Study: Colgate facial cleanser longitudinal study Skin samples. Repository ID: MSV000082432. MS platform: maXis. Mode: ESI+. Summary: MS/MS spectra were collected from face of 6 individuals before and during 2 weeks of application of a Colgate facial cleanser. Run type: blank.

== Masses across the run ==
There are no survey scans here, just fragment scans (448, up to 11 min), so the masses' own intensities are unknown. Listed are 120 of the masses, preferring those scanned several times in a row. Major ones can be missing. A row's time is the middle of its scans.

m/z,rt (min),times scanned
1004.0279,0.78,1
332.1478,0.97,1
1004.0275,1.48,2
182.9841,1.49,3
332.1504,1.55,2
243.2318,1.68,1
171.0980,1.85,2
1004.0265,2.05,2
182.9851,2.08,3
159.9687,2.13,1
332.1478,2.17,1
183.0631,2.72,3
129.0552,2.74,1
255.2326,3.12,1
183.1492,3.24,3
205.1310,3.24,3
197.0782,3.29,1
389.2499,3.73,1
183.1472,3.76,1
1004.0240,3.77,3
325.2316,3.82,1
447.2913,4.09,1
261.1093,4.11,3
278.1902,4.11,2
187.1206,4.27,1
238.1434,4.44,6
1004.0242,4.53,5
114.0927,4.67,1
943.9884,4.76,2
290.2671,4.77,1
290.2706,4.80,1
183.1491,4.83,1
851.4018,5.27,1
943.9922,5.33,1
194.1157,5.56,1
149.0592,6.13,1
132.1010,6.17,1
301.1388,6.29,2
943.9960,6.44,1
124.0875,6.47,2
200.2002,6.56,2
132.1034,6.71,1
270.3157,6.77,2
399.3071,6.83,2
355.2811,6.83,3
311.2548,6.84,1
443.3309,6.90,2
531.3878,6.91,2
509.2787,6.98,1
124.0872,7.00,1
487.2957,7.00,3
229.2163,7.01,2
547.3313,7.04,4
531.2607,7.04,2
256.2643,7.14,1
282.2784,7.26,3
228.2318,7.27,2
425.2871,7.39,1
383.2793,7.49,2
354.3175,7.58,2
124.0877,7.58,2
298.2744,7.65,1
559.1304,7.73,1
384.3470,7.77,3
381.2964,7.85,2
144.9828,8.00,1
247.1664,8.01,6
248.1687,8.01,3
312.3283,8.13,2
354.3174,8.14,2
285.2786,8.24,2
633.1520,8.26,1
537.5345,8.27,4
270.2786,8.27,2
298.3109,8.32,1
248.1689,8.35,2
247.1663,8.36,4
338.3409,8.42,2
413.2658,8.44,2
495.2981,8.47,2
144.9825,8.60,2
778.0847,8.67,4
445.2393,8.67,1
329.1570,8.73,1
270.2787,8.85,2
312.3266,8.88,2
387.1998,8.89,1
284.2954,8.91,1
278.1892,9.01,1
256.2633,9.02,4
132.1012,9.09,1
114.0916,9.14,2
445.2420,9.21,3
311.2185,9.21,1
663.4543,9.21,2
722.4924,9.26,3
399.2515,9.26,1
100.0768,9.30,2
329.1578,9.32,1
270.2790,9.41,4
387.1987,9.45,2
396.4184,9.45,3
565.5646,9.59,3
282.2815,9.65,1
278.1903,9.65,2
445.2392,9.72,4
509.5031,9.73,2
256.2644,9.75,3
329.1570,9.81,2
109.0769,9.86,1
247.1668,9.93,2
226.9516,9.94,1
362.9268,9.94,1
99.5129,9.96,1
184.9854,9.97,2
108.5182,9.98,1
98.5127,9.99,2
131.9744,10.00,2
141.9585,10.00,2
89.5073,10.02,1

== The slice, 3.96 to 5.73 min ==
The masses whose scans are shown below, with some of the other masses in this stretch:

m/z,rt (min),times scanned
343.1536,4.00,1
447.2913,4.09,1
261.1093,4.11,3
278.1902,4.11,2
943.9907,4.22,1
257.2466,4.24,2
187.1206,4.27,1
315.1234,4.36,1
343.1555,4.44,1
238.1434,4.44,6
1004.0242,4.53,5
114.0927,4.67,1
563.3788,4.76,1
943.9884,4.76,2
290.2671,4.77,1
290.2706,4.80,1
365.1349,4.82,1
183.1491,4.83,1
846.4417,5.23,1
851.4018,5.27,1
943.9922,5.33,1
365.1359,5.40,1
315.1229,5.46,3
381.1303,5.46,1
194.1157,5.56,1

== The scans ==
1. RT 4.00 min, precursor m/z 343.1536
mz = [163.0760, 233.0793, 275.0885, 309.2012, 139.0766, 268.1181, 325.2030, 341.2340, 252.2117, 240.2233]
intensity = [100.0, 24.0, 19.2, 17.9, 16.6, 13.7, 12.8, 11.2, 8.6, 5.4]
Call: Best ion formula, uncertain: C20H23O5+. Confidence 0.85.
Possible structures for C20H22O5 [M+H]+ (probability): Di(propylene glycol) dibenzoate, CC(COCC(C)OC(=O)c1ccccc1)OC(=O)c1ccccc1 0.20; other 0.80
Assigned peaks: 163.0760 C10H11O2+; 233.0793 C13H13O4+

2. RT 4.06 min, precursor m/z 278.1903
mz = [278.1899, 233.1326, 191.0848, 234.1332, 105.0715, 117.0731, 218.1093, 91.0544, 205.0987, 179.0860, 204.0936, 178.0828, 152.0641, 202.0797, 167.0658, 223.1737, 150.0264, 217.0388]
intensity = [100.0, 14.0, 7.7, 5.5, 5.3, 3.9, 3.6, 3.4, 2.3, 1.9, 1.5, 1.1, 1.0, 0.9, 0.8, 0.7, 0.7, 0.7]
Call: Ion formula C20H24N+; adduct and structure open. A better scan would help confirm this. Confidence 0.95.
Assigned peaks: 91.0544 C7H7+; 179.0860 C14H11+ (loss of C6H13N); 191.0848 C15H11+ (loss of C5H13N); 233.1326 C18H17+ (loss of C2H7N); 278.1899 C20H24N+ precursor

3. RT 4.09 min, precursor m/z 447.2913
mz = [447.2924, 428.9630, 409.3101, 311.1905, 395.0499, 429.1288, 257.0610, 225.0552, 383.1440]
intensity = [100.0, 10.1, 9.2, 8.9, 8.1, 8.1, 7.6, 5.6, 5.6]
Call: Best ion formula, uncertain: C21H44NaO8+. This ion alone may not settle the call.

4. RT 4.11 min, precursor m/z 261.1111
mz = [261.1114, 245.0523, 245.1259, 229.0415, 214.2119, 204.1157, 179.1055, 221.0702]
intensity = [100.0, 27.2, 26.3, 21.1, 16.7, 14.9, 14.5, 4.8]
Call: Best ion formula, uncertain: C13H18NaO4+. A better scan would help confirm this.

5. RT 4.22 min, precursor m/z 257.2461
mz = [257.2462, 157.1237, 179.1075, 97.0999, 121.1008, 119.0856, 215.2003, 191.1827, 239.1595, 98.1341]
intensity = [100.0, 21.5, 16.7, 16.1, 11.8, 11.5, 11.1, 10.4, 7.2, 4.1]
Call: Likely formula C16H32O2 ([M+H]+, ion C16H33O2+).

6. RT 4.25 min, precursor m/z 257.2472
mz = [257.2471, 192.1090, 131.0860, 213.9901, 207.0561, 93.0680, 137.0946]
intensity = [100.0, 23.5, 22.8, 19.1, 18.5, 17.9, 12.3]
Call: Best ion formula, uncertain: C16H33O2+.

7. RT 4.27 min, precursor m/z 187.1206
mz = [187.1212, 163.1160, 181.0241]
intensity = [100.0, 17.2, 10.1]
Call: Ion formula C10H16N2Na+; adduct and structure open. This ion alone may not settle the call.

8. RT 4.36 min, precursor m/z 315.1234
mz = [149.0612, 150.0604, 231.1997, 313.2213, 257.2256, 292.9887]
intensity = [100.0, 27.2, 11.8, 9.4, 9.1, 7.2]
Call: Best ion formula, uncertain: C18H19O5+. A better scan would help confirm this.

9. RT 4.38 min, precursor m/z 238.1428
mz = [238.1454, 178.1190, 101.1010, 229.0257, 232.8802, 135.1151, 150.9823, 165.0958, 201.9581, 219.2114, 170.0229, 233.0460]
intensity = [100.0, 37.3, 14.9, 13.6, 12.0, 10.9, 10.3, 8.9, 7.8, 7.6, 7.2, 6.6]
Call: Ion formula C13H20NO3+; adduct and structure open. A better scan would help confirm this.

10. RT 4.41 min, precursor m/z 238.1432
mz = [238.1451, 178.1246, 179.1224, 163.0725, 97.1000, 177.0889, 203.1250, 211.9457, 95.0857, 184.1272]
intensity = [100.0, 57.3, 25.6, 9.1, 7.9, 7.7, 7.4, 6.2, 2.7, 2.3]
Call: Best ion formula, uncertain: C13H20NO3+. A better scan would help confirm this.

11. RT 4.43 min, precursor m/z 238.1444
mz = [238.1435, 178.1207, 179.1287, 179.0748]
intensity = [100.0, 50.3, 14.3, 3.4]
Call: Best ion formula, uncertain: C13H20NO3+. A better scan would help confirm this.

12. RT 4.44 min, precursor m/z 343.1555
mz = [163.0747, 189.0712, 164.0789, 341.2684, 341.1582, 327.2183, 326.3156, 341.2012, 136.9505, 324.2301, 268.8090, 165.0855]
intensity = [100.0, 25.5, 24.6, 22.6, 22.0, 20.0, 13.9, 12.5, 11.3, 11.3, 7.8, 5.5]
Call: Ion formula C20H23O5+; adduct and structure open. A better scan would help confirm this. Much of the strong signal is not assigned to this ion.

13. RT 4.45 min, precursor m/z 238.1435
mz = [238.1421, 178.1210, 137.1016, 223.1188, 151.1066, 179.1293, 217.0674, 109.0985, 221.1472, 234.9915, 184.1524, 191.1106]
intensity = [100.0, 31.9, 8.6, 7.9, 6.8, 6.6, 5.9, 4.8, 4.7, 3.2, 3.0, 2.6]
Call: Best ion formula, uncertain: C13H20NO3+. Confidence 0.51.
Assigned peaks: 178.1210 C11H16NO+ (loss of C2H4O2); 238.1421 C13H20NO3+ precursor

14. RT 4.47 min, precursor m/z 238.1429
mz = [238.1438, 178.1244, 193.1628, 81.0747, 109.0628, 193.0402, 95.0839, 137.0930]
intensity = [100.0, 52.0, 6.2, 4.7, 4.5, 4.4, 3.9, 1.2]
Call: Best ion formula, uncertain: C13H20NO3+. A better scan would help confirm this.

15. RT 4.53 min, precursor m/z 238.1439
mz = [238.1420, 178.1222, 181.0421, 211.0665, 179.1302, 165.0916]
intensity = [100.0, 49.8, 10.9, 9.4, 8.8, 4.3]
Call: Best ion formula, uncertain: C13H20NO3+. Confidence 0.62.
Assigned peaks: 165.0916 C10H13O2+ (loss of C3H7NO); 178.1222 C11H16NO+ (loss of C2H4O2); 238.1420 C13H20NO3+ precursor

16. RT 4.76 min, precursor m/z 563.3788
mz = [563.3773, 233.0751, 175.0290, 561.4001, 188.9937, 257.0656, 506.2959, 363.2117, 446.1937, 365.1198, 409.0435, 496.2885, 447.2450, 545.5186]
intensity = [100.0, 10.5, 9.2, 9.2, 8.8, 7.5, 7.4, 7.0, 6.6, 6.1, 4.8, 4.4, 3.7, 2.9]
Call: Ion formula C27H56NaO10+; adduct and structure open. This ion alone may not settle the call.

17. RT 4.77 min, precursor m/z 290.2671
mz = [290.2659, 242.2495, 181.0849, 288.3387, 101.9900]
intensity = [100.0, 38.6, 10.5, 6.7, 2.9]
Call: Best ion formula, uncertain: C16H36NO3+. Confidence 0.54.
Possible structures for C16H32O3 [M+NH4]+ (probability): 16-hydroxypalmitic acid, O=C(O)CCCCCCCCCCCCCCCO 0.11; other 0.89
Assigned peaks: 242.2495 C15H32NO+ (loss of CH4O2); 290.2659 C16H36NO3+ precursor

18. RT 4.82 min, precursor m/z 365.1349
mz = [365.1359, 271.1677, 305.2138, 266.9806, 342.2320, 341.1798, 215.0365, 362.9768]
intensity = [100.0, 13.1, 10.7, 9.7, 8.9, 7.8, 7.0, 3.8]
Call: Ion formula C20H22NaO5+; adduct and structure open. This ion alone may not settle the call.

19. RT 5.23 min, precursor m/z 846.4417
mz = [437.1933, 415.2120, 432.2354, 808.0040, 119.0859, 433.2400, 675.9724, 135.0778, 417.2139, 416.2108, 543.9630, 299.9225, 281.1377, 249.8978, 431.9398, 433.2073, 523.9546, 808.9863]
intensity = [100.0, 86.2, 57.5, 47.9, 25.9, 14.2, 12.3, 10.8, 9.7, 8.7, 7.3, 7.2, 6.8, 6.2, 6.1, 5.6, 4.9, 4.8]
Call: Likely formula C24H30O6 ([2M+NH4]+, ion C48H64NO12+). This ion alone may not settle the call. Confidence 0.81.
Assigned peaks: 119.0859 C9H11+; 281.1377 C15H21O5+; 415.2120 C24H31O6+; 416.2108 C16H34NO11+; 432.2354 C24H34NO6+; 433.2073 C20H33O10+; 437.1933 C26H29O6+

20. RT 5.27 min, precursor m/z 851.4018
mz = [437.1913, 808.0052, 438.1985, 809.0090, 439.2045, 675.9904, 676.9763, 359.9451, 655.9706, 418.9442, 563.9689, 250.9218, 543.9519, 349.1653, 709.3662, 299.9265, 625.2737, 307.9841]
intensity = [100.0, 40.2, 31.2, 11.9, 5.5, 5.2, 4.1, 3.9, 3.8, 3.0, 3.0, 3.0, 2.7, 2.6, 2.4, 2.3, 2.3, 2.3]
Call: Comes out with scan 19, and the two masses fit one molecule, C24H30O6, as [2M+NH4]+ there and [2M+Na]+ here. The ion is then C48H60NaO12+.

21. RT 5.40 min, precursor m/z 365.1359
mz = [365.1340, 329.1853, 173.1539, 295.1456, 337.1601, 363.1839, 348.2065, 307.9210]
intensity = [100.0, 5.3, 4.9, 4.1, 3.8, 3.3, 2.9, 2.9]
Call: Ion formula C20H22NaO5+; adduct and structure open. This ion alone may not settle the call.

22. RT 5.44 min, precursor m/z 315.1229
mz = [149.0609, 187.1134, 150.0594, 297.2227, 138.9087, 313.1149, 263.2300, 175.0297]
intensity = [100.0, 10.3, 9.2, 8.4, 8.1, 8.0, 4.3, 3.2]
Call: Ion formula C18H19O5+; adduct and structure open. A better scan would help confirm this.

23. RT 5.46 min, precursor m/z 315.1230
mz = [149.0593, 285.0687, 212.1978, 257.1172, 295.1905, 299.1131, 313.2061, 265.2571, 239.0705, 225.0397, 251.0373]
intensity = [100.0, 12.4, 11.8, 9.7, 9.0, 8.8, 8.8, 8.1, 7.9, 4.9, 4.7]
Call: Best ion formula, uncertain: C18H19O5+. Confidence 0.67.
Possible structures for C18H18O5 [M+H]+ (probability): Diethylene glycol dibenzoate, O=C(OCCOCCOC(=O)c1ccccc1)c1ccccc1 0.12; other 0.88
Assigned peaks: 149.0593 C9H9O2+; 239.0705 C15H11O3+ (loss of C3H8O2); 257.1172 C16H17O3+ (loss of C2H2O2)

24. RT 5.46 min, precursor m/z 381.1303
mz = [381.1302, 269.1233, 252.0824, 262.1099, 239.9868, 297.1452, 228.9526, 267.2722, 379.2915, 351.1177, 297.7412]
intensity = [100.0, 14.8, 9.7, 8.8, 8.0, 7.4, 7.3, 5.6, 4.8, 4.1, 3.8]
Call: Best ion formula, uncertain: C20H22NaO6+. A better scan would help confirm this.

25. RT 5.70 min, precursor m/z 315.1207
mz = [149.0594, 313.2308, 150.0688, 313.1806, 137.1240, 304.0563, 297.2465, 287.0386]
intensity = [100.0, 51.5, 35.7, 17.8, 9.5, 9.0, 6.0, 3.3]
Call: Best ion formula, uncertain: C18H19O5+. A better scan would help confirm this.

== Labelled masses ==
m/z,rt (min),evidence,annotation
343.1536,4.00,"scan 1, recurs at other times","tentatively C20H23O5+ (perhaps background, or a peak's tail)"
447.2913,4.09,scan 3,tentatively C21H44NaO8+
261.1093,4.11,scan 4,tentatively C13H18NaO4+
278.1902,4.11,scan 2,probably C20H24N+
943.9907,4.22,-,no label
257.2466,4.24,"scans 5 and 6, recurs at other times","probably C16H32O2 [M+H]+ (perhaps background, or a peak's tail)"
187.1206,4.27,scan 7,probably C10H16N2Na+
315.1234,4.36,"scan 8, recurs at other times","tentatively C18H19O5+ (perhaps background, or a peak's tail)"
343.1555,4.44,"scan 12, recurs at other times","probably C20H23O5+ (the spectrum may be mixed) (perhaps background, or a peak's tail)"
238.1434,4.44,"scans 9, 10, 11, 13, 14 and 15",probably C13H20NO3+
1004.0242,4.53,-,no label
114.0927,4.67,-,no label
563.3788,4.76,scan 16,probably C27H56NaO10+
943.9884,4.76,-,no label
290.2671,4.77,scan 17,tentatively C16H36NO3+
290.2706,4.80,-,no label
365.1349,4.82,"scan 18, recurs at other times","probably C20H22NaO5+ (perhaps background, or a peak's tail)"
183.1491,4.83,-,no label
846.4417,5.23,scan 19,probably C24H30O6 [2M+NH4]+
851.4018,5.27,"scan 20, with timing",probably [2M+Na]+ of the molecule that gives 846.4417 (C24H30O6)
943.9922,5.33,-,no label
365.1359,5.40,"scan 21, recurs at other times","probably C20H22NaO5+ (perhaps background, or a peak's tail)"
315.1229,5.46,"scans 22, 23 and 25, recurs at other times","probably C18H19O5+ (perhaps background, or a peak's tail)"
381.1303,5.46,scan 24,tentatively C20H22NaO6+
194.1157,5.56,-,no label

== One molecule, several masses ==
- At 5.23 min, 2 masses probably come from one molecule, C24H30O6: 846.4417 [2M+NH4]+ and 851.4018 [2M+Na]+.